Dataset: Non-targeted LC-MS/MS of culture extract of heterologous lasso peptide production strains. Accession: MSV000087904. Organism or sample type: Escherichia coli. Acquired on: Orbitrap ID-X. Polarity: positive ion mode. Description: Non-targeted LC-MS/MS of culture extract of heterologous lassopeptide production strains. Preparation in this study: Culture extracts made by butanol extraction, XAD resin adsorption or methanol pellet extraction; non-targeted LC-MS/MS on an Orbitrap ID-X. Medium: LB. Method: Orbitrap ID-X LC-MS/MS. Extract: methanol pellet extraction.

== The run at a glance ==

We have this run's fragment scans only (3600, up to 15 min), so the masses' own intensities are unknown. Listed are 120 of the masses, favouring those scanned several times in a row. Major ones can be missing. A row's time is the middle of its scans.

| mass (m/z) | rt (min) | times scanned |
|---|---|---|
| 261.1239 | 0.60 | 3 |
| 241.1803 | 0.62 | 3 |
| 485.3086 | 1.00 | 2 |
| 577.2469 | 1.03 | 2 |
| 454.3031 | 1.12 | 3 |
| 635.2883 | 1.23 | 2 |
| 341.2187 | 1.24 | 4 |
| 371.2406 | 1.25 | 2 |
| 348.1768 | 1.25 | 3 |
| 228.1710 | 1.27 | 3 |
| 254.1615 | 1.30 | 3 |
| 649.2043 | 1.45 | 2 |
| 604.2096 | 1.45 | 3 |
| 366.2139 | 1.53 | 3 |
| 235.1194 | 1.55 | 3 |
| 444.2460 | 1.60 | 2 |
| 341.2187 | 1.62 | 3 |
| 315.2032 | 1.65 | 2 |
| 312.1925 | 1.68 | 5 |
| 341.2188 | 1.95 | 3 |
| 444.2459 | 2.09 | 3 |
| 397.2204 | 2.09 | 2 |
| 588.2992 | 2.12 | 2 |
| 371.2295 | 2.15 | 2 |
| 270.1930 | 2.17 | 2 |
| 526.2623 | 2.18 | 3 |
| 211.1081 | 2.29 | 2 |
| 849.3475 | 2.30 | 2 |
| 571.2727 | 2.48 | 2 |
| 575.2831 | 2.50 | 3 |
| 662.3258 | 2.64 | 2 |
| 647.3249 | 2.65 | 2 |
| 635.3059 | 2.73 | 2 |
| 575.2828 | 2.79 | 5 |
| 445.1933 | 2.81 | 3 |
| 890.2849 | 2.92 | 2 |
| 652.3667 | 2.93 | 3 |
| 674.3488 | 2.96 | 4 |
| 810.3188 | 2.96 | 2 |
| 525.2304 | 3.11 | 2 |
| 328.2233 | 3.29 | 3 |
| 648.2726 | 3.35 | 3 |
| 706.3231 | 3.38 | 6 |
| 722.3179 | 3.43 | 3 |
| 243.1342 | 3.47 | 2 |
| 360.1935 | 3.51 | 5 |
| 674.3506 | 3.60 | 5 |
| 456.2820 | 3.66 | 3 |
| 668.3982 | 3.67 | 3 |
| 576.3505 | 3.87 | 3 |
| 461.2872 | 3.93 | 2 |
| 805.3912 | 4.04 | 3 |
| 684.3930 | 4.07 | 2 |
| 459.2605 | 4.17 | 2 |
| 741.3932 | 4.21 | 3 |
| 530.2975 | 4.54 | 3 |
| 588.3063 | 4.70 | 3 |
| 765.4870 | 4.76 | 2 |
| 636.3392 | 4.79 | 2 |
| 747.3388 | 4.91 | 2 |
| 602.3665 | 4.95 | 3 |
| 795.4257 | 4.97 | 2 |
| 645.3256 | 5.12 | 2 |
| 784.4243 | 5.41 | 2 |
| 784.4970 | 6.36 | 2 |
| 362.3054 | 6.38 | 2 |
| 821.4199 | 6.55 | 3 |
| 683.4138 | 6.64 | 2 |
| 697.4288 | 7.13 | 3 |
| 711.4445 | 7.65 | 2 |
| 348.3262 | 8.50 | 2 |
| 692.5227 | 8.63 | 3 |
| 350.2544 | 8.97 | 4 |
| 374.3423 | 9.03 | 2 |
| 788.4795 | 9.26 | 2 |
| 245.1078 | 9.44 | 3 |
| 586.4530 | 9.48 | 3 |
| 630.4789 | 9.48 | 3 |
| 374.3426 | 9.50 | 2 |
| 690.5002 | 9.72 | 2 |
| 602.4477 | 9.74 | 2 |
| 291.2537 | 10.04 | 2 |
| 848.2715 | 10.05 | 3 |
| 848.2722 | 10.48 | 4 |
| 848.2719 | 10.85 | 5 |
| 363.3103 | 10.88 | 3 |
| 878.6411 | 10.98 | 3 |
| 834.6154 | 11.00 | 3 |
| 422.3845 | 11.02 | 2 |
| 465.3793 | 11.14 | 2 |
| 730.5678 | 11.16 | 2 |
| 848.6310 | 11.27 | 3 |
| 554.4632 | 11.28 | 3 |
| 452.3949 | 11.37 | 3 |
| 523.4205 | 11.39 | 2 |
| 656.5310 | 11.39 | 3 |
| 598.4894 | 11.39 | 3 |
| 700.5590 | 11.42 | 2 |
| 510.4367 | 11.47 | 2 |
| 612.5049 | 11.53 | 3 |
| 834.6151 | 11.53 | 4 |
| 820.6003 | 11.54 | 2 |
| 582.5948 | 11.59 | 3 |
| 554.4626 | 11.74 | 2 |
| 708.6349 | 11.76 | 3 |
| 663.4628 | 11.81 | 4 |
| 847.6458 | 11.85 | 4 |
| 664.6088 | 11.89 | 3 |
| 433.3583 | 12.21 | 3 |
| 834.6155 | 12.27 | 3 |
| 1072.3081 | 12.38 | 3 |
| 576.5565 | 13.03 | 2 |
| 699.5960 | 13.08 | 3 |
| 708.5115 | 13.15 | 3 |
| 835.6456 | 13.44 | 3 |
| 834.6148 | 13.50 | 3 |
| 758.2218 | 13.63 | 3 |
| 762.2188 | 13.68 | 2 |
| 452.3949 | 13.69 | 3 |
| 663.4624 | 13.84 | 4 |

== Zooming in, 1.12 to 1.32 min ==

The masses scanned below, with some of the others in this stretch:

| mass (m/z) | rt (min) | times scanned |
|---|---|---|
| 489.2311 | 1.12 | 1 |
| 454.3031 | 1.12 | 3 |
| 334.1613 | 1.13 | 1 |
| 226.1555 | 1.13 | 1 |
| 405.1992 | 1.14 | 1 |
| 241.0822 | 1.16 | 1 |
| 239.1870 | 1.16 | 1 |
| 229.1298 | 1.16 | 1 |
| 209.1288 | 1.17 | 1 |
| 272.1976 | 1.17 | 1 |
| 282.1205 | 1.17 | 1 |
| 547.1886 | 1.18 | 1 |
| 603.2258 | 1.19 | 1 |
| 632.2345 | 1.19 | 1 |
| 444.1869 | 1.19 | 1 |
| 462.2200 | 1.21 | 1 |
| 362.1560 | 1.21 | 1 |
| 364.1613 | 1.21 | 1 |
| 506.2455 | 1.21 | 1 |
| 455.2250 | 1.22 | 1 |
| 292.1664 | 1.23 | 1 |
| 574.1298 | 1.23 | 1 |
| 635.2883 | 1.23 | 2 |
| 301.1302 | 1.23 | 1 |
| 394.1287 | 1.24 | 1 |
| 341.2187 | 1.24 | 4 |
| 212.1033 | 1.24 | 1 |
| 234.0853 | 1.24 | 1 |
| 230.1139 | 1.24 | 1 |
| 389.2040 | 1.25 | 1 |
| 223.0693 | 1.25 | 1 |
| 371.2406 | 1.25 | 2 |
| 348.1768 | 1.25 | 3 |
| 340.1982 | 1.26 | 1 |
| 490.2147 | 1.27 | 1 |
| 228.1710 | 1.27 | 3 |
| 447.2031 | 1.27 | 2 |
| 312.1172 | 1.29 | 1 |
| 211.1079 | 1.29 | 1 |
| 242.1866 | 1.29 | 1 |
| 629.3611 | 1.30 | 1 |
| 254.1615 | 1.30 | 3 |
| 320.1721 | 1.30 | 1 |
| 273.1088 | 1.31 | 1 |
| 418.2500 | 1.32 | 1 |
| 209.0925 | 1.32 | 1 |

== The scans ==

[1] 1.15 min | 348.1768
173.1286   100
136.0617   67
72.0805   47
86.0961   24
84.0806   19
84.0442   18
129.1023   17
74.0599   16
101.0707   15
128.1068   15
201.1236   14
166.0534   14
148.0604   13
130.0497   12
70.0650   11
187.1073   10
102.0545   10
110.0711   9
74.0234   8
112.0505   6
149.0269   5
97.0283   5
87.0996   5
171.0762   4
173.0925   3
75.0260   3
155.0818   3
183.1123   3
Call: Likely formula C14H25N3O7 ([M+H]+, ion C14H26N3O7+). This scan alone may not settle the call.
Fragment ions: 70.0650 C4H8N+; 72.0805 C4H10N+; 74.0234 C2H4NO2+; 74.0599 C3H8NO+; 84.0442 C4H6NO+; 84.0806 C5H10N+; 86.0961 C5H12N+; 97.0283 C5H5O2+; 101.0707 C4H9N2O+; 102.0545 C4H8NO2+; 110.0711 C5H8N3+; 112.0505 C4H6N3O+; 128.1068 C7H14NO+; 129.1023 C6H13N2O+; 130.0497 C5H8NO3+; 148.0604 C5H10NO4+; 166.0534 C11H6N2+•; 171.0762 C7H11N2O3+; 173.1286 C8H17N2O2+; 187.1073 C8H15N2O3+; 201.1236 C9H17N2O3+
Ranked candidates for C14H25N3O7 [M+H]+: 13% Ile-Asp-Thr, CCC(C)C(N)C(=O)NC(CC(=O)O)C(=O)NC(C(=O)O)C(C)O; 4% Leu-Asp-Thr, CC(C)CC(N)C(=O)NC(CC(=O)O)C(=O)NC(C(=O)O)C(C)O; 83% not listed

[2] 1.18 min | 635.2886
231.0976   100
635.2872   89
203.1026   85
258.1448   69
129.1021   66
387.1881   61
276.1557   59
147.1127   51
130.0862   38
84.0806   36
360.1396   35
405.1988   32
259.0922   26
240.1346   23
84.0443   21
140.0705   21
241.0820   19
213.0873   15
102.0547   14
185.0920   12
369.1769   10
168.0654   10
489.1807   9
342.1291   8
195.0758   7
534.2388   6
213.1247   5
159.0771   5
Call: Small ions: 168.0654 C8H10NO3+, 147.1127 C6H15N2O2+, 140.0705 C7H10NO2+, 130.0862 C6H12NO2+, 129.1021 C6H13N2O+, 102.0547 C4H8NO2+, 84.0806 C5H10N+, 84.0443 C4H6NO+.

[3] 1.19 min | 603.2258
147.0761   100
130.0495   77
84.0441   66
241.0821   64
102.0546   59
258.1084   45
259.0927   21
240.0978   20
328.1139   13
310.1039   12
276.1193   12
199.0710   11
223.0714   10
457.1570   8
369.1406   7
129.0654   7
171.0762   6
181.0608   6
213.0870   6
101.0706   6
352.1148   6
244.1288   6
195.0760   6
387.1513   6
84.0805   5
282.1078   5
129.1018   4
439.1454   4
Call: Likely formula C23H34N6O13 ([M+H]+, ion C23H35N6O13+).
Fragment ions: 84.0441 C4H6NO+; 84.0805 C5H10N+; 101.0706 C4H9N2O+; 102.0546 C4H8NO2+; 129.0654 C5H9N2O2+; 129.1018 C6H13N2O+; 130.0495 C5H8NO3+; 147.0761 C5H11N2O3+; 171.0762 C7H11N2O3+; 181.0608 C8H9N2O3+; 195.0760 C9H11N2O3+; 199.0710 C8H11N2O4+; 213.0870 C9H13N2O4+; 223.0714 C10H11N2O4+; 240.0978 C10H14N3O4+; 241.0821 C10H13N2O5+; 244.1288 C10H18N3O4+; 258.1084 C10H16N3O5+; 276.1193 C10H18N3O6+; 282.1078 C12H16N3O5+; 310.1039 C13H16N3O6+; 328.1139 C13H18N3O7+; 352.1148 C15H18N3O7+; 387.1513 C15H23N4O8+; 457.1570 C18H25N4O10+

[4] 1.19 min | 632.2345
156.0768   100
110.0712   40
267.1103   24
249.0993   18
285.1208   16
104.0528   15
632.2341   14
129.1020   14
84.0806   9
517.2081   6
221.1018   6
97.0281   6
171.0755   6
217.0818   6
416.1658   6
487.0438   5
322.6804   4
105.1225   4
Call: Small ions: 156.0768 C6H10N3O2+, 129.1020 C6H13N2O+, 110.0712 C5H8N3+, 84.0806 C5H10N+.

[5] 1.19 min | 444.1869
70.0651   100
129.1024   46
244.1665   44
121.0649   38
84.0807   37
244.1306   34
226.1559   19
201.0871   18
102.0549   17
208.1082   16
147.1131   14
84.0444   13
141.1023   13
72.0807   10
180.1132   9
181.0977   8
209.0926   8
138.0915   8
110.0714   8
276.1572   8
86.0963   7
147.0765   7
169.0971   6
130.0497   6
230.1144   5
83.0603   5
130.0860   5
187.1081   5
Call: Small ions: 169.0971 C8H13N2O2+, 147.1131 C6H15N2O2+, 147.0765 C5H11N2O3+, 141.1023 C7H13N2O+, 138.0915 C8H12NO+, 130.0860 C6H12NO2+, 130.0497 C5H8NO3+, 129.1024 C6H13N2O+, 121.0649 C8H9O+, 110.0714 C5H8N3+, 102.0549 C4H8NO2+, 86.0963 C5H12N+, 84.0807 C5H10N+, 84.0444 C4H6NO+, 83.0603 C4H7N2+, 72.0807 C4H10N+, 70.0651 C4H8N+.

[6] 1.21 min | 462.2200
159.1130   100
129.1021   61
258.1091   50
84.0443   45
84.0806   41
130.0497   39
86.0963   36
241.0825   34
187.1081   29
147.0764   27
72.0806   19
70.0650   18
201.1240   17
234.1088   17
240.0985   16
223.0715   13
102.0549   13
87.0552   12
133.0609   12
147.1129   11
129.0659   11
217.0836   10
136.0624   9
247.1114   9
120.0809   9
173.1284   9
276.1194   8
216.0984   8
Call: Likely formula C18H31N5O9 ([M+H]+, ion C18H32N5O9+).
Fragment ions: 70.0650 C4H8N+; 72.0806 C4H10N+; 84.0443 C4H6NO+; 84.0806 C5H10N+; 86.0963 C5H12N+; 87.0552 C3H7N2O+; 102.0549 C4H8NO2+; 120.0809 C8H10N+; 129.0659 C5H9N2O2+; 129.1021 C6H13N2O+; 130.0497 C5H8NO3+; 133.0609 C4H9N2O3+; 136.0624 C5H6N5+; 147.0764 C5H11N2O3+; 147.1129 C6H15N2O2+; 159.1130 C7H15N2O2+; 173.1284 C8H17N2O2+; 187.1081 C8H15N2O3+; 201.1240 C9H17N2O3+; 216.0984 C8H14N3O4+; 217.0836 C11H11N3O2+•; 223.0715 C10H11N2O4+; 234.1088 C8H16N3O5+; 240.0985 C10H14N3O4+; 241.0825 C10H13N2O5+; 258.1091 C10H16N3O5+; 276.1194 C10H18N3O6+
Ranked candidates for C18H31N5O9 [M+H]+: 13% CC(C)C(NC(=O)C(N)CO)C(=O)NC(CCC(=O)O)C(=O)NC(CCC(N)=O)C(=O)O (in silico); 87% not listed

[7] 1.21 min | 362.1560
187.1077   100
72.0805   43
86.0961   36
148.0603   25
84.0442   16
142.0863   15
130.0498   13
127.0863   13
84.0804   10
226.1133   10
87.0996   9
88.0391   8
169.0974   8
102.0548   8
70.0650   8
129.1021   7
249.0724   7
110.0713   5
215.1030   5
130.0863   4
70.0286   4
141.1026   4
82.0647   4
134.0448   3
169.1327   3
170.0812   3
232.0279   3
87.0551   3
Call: [M+H]+ of C14H23N3O8; a weak lead is Asp-Val-Glu, CC(C)C(NC(=O)C(N)CC(=O)O)C(=O)NC(CCC(=O)O)C(=O)O or something close to it.
Fragment ions: 70.0650 C4H8N+; 72.0805 C4H10N+; 84.0442 C4H6NO+; 84.0804 C5H10N+; 86.0961 C5H12N+; 88.0391 C3H6NO2+; 102.0548 C4H8NO2+; 110.0713 C5H8N3+; 127.0863 C6H11N2O+; 129.1021 C6H13N2O+; 130.0498 C5H8NO3+; 130.0863 C6H12NO2+; 142.0863 C7H12NO2+; 148.0603 C5H10NO4+; 169.0974 C8H13N2O2+; 187.1077 C8H15N2O3+; 215.1030 C9H15N2O4+; 249.0724 C8H13N2O7+
Ranked candidates for C14H23N3O8 [M+H]+: 42% Asp-Val-Glu, CC(C)C(NC(=O)C(N)CC(=O)O)C(=O)NC(CCC(=O)O)C(=O)O; 7% Val-Asp-Glu, CC(C)C(N)C(=O)NC(CC(=O)O)C(=O)NC(CCC(=O)O)C(=O)O; 51% not listed

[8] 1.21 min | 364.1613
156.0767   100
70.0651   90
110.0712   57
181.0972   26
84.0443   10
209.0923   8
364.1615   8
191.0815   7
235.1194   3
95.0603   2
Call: Likely formula C16H21N5O5 ([M+H]+, ion C16H22N5O5+).
Fragment ions: 70.0651 C4H8N+; 84.0443 C4H6NO+; 110.0712 C5H8N3+; 156.0767 C6H10N3O2+; 181.0972 C9H13N2O2+; 191.0815 C10H11N2O2+; 209.0923 C10H13N2O3+; 364.1615 precursor
Ranked candidates: 17% O=C1CCC(C(=O)N2CCCC2C(=O)NC(Cc2cnc[nH]2)C(=O)O)N1 as [M+H]+ (in silico); 8% NC(CCC(=O)O)C(=O)N1CCCC1C(=O)NC(Cc1cnc[nH]1)C(=O)O as [M+H-H2O]+; 3% O=C1CCC(C(=O)NC(CC2C=NC=N2)C(=O)N2CCCC2C(=O)O)N1 as [M+H]+; 72% not listed

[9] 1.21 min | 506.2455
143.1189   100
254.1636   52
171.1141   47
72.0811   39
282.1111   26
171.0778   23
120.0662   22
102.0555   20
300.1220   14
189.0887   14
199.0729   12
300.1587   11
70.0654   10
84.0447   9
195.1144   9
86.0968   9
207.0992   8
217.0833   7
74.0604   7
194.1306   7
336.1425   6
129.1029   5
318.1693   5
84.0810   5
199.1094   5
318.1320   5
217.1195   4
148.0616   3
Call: Likely formula C20H35N5O10 ([M+H]+, ion C20H36N5O10+).

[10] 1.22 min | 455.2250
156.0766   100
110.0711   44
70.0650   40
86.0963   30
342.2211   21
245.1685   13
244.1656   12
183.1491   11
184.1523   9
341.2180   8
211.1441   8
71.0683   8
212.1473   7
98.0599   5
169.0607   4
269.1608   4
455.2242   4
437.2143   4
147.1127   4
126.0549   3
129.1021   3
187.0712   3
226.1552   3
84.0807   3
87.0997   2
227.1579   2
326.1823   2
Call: Best ion formula, uncertain: C19H31N6O7+. Another ion of the same compound would help confirm this.
Fragment ions: 70.0650 C4H8N+; 86.0963 C5H12N+; 98.0599 C5H8NO+; 110.0711 C5H8N3+; 156.0766 C6H10N3O2+; 169.0607 C7H9N2O3+; 183.1491 C10H19N2O+; 211.1441 C11H19N2O2+; 244.1656 C11H22N3O3+; 341.2180 C16H29N4O4+; 455.2242 precursor

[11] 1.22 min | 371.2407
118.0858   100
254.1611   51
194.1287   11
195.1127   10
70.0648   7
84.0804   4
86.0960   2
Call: Best ion formula, uncertain: C16H31N6O4+. This scan alone may not settle the call.
Fragment ions: 70.0648 C4H8N+; 84.0804 C5H10N+; 118.0858 C5H12NO2+; 194.1287 C10H16N3O+; 195.1127 C10H15N2O2+; 254.1611 C11H20N5O2+
Ranked candidates for C16H30N6O4 [M+H]+: 12% Arg-Pro-Val, CC(C)C(NC(=O)C1CCCN1C(=O)C(N)CCCN=C(N)N)C(=O)O; 88% not listed

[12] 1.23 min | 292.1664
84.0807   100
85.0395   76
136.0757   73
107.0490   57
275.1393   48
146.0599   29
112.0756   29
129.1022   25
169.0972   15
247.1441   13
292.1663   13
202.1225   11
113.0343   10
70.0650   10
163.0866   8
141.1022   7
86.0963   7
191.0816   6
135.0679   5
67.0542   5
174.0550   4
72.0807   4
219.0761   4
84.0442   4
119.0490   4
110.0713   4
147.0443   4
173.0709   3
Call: Composition C15H22N3O3+; not identified further.
Fragment ions: 67.0542 C5H7+; 70.0650 C4H8N+; 84.0807 C5H10N+; 85.0395 C3H5N2O+; 86.0963 C5H12N+; 107.0490 C7H7O+; 112.0756 C6H10NO+; 113.0343 C4H5N2O2+; 129.1022 C6H13N2O+; 136.0757 C8H10NO+; 141.1022 C7H13N2O+; 146.0599 C9H8NO+; 163.0866 C9H11N2O+; 169.0972 C8H13N2O2+; 174.0550 C10H8NO2+; 191.0816 C10H11N2O2+; 202.1225 C13H16NO+ (C2H6N2O2 lost); 247.1441 C14H19N2O2+ (CH3NO lost); 275.1393 C15H19N2O3+ (NH3 lost); 292.1663 precursor

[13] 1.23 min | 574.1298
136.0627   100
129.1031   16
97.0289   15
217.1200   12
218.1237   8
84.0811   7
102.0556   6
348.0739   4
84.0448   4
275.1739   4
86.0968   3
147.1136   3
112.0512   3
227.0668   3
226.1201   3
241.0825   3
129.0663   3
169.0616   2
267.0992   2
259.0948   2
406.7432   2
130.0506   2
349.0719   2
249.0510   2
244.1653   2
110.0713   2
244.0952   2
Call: Likely formula C19H24N7O12P ([M+H]+, ion C19H25N7O12P+).
Fragment ions: 84.0448 C4H6NO+; 84.0811 C5H10N+; 97.0289 C5H5O2+; 102.0556 C4H8NO2+; 129.1031 C6H13N2O+; 217.1200 C10H13N6+; 218.1237 C7H16N5O3+
Ranked candidates for C19H24N7O12P [M+H]+: 25% Nc1ncnc2c1ncn2C1OC(CO)C(OP(=O)(O)OCC2OC(n3ccc(=O)[nH]c3=O)C(O)C2O)C1O; 17% Uridylyladenosine, Nc1ncnc2c1ncn2C1OC(COP(=O)(O)OC2C(CO)OC(n3ccc(=O)[nH]c3=O)C2O)C(O)C1O; 58% not listed

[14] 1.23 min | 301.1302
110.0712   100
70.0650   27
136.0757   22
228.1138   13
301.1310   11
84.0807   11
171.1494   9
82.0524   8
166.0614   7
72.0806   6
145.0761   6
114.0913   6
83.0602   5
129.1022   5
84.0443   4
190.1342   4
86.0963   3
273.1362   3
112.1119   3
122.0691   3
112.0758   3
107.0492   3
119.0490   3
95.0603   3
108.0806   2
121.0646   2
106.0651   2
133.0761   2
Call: Best ion formula, uncertain: C15H17N4O3+.
Fragment ions: 70.0650 C4H8N+; 72.0806 C4H10N+; 83.0602 C4H7N2+; 84.0443 C4H6NO+; 84.0807 C5H10N+; 110.0712 C5H8N3+; 114.0913 C6H12NO+; 136.0757 C8H10NO+; 145.0761 C9H9N2+; 166.0614 C7H8N3O2+; 228.1138 C13H14N3O+ (C2H3NO2 lost); 301.1310 precursor

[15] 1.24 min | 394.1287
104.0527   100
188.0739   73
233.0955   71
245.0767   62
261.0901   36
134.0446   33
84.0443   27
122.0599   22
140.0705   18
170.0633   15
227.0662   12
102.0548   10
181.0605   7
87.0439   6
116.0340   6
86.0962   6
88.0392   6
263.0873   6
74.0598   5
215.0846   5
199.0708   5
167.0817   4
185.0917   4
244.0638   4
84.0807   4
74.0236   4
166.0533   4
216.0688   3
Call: Likely formula C14H23N3O8S ([M+H]+, ion C14H24N3O8S+).
Fragment ions: 74.0598 C3H8NO+; 84.0443 C4H6NO+; 84.0807 C5H10N+; 86.0962 C5H12N+; 87.0439 C4H7O2+; 88.0392 C3H6NO2+; 102.0548 C4H8NO2+; 104.0527 C4H10NS+; 116.0340 C4H6NO3+; 122.0599 C7H8NO+; 134.0446 C4H8NO4+; 140.0705 C7H10NO2+; 167.0817 C8H11N2O2+; 170.0633 C8H12NOS+; 181.0605 C8H9N2O3+; 185.0917 C8H13N2O3+; 188.0739 C8H14NO2S+; 199.0708 C8H11N2O4+; 215.0846 C9H15N2O2S+; 227.0662 C9H11N2O5+; 233.0955 C9H17N2O3S+; 244.0638 C10H14NO4S+; 245.0767 C9H13N2O6+; 261.0901 C10H17N2O4S+; 263.0873 C9H15N2O7+
Ranked candidates for C14H23N3O8S [M+H]+: 47% Met-Glu-Asp, CSCCC(N)C(=O)NC(CCC(=O)O)C(=O)NC(CC(=O)O)C(=O)O; 53% not listed

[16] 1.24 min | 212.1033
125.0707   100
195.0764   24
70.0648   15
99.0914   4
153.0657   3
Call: Likely formula C9H13N3O3 ([M+H]+, ion C9H14N3O3+).
Fragment ions: 70.0648 C4H8N+; 99.0914 C5H11N2+; 125.0707 C6H9N2O+ (C3H5NO2 lost); 195.0764 C9H11N2O3+ (NH3 lost)
Ranked candidates for C9H13N3O3 [M+H]+: 12% NC(=O)CC1NC(=O)C2CCCN2C1=O (in silico); 88% not listed

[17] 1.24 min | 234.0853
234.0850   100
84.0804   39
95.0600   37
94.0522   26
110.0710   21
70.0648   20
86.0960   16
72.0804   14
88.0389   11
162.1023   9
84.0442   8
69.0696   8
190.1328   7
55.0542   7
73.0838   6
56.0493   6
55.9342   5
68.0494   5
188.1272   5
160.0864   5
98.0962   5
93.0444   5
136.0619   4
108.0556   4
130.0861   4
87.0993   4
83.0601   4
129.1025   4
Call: Appears at about the same time as scan 16, and the two masses fit one molecule, C9H13N3O3, as [M+H]+ there and [M+Na]+ here. So this ion is probably C9H13N3NaO3+.
Fragment ions: 55.0542 C4H7+; 56.0493 C3H6N+; 68.0494 C4H6N+; 69.0696 C5H9+; 70.0648 C4H8N+; 72.0804 C4H10N+; 83.0601 C4H7N2+; 84.0442 C4H6NO+; 84.0804 C5H10N+; 86.0960 C5H12N+; 88.0389 C3H6NO2+; 93.0444 C5H5N2+; 94.0522 C5H6N2+•; 95.0600 C5H7N2+; 98.0962 C6H12N+; 108.0556 C5H6N3+; 110.0710 C5H8N3+; 129.1025 C6H13N2O+; 130.0861 C6H12NO2+; 160.0864 C9H10N3+; 234.0850 precursor

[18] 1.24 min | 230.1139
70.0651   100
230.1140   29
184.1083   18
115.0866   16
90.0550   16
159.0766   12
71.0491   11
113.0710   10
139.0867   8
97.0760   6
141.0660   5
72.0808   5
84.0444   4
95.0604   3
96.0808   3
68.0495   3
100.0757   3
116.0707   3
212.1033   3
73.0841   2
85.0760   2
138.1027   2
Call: Composition C9H16N3O4+; not identified further. Possibly formed in the source.
Fragment ions: 70.0651 C4H8N+; 71.0491 C4H7O+; 72.0808 C4H10N+; 90.0550 C3H8NO2+; 97.0760 C5H9N2+; 113.0710 C5H9N2O+; 115.0866 C5H11N2O+; 139.0867 C7H11N2O+ (C2H5NO3 lost); 141.0660 C6H9N2O2+ (C3H7NO2 lost); 159.0766 C6H11N2O3+ (C3H5NO lost); 184.1083 C8H14N3O2+ (CH2O2 lost); 230.1140 precursor

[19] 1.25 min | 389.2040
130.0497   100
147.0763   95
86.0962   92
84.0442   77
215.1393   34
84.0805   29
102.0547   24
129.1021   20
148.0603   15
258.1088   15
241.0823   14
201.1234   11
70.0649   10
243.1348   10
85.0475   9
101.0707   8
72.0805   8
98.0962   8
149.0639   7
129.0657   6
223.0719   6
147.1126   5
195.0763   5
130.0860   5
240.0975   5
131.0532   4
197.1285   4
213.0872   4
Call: Likely formula C16H28N4O7 ([M+H]+, ion C16H29N4O7+).
Fragment ions: 70.0649 C4H8N+; 72.0805 C4H10N+; 84.0442 C4H6NO+; 84.0805 C5H10N+; 86.0962 C5H12N+; 98.0962 C6H12N+; 101.0707 C4H9N2O+; 102.0547 C4H8NO2+; 129.0657 C5H9N2O2+; 129.1021 C6H13N2O+; 130.0497 C5H8NO3+; 130.0860 C6H12NO2+; 147.0763 C5H11N2O3+; 147.1126 C6H15N2O2+; 148.0603 C5H10NO4+; 195.0763 C9H11N2O3+; 201.1234 C9H17N2O3+; 215.1393 C10H19N2O3+; 240.0975 C10H14N3O4+; 241.0823 C10H13N2O5+; 243.1348 C11H19N2O4+; 258.1088 C10H16N3O5+
Ranked candidates for C16H28N4O7 [M+H]+: 8% Leu-Glu-Gln, CC(C)CC(N)C(=O)NC(CCC(=O)O)C(=O)NC(CCC(N)=O)C(=O)O; 6% Ile-Glu-Gln, CCC(C)C(N)C(=O)NC(CCC(=O)O)C(=O)NC(CCC(N)=O)C(=O)O; 86% not listed

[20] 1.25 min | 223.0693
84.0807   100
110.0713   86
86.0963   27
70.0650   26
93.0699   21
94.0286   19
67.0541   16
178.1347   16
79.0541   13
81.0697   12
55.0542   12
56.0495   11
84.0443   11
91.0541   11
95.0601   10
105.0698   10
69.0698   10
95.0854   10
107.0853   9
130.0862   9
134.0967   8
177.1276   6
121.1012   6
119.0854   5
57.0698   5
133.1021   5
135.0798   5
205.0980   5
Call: Small ions: 130.0862 C6H12NO2+, 95.0601 C5H7N2+, 94.0286 C5H4NO+, 91.0541 C7H7+, 84.0807 C5H10N+, 84.0443 C4H6NO+, 81.0697 C6H9+, 79.0541 C6H7+, 70.0650 C4H8N+, 69.0698 C5H9+, 67.0541 C5H7+, 56.0495 C3H6N+, 55.0542 C4H7+.

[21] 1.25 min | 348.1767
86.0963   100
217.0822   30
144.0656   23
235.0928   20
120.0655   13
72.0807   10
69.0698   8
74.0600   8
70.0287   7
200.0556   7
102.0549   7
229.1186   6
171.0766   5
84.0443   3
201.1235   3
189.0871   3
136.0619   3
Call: Likely formula C14H25N3O7 ([M+H]+, ion C14H26N3O7+). Class: Carboxylic acids and derivatives.
Fragment ions: 69.0698 C5H9+; 70.0287 C3H4NO+; 72.0807 C4H10N+; 74.0600 C3H8NO+; 86.0963 C5H12N+; 102.0549 C4H8NO2+; 120.0655 C4H10NO3+; 144.0656 C6H10NO3+; 171.0766 C7H11N2O3+; 200.0556 C8H10NO5+; 217.0822 C8H13N2O5+; 229.1186 C10H17N2O4+; 235.0928 C8H15N2O6+

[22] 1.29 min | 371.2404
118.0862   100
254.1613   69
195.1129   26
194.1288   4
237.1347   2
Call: Small ions: 118.0862 C5H12NO2+.

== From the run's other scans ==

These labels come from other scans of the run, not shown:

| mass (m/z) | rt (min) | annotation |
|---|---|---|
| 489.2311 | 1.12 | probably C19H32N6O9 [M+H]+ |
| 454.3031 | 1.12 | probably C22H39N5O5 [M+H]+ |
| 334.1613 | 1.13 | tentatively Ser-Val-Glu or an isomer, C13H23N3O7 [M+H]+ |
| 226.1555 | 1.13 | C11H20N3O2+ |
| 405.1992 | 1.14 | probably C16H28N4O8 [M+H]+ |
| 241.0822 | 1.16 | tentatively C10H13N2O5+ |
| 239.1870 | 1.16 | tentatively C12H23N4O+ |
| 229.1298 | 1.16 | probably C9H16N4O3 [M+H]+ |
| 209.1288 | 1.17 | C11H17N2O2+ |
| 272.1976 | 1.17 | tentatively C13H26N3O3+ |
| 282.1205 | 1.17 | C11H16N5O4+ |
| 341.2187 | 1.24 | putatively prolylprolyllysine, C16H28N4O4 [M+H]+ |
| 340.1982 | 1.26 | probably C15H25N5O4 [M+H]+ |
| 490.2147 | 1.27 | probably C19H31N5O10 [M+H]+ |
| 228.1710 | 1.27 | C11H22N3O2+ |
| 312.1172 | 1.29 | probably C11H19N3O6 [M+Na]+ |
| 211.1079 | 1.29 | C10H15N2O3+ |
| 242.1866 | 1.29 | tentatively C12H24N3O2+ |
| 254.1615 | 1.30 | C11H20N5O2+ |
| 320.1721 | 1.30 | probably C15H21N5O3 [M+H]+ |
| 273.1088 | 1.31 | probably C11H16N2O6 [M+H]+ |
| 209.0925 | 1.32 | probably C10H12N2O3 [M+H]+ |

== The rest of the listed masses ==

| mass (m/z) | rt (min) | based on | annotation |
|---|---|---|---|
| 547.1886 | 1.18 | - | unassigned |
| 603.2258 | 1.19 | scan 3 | probably C23H34N6O13 [M+H]+ |
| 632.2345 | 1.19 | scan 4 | unassigned |
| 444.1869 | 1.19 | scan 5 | unassigned |
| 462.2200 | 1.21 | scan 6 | probably C18H31N5O9 [M+H]+ |
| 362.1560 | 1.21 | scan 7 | tentatively Asp-Val-Glu or an isomer, C14H23N3O8 [M+H]+ |
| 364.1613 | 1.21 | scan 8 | probably C16H21N5O5 [M+H]+ |
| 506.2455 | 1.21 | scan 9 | probably C20H35N5O10 [M+H]+ |
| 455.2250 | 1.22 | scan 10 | tentatively C19H31N6O7+ |
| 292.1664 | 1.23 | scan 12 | C15H22N3O3+ |
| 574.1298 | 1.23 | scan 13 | probably C19H24N7O12P [M+H]+ |
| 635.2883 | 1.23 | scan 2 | unassigned |
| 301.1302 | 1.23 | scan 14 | tentatively C15H17N4O3+ |
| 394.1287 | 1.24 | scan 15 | probably C14H23N3O8S [M+H]+ |
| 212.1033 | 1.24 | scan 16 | probably C9H13N3O3 [M+H]+ |
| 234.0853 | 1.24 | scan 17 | tentatively C9H13N3NaO3+ |
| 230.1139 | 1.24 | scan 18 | C9H16N3O4+ |
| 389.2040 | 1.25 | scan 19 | probably C16H28N4O7 [M+H]+ |
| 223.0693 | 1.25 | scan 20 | unassigned |
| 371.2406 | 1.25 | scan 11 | tentatively C16H31N6O4+ |
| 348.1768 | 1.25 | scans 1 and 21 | probably C14H25N3O7 [M+H]+ |
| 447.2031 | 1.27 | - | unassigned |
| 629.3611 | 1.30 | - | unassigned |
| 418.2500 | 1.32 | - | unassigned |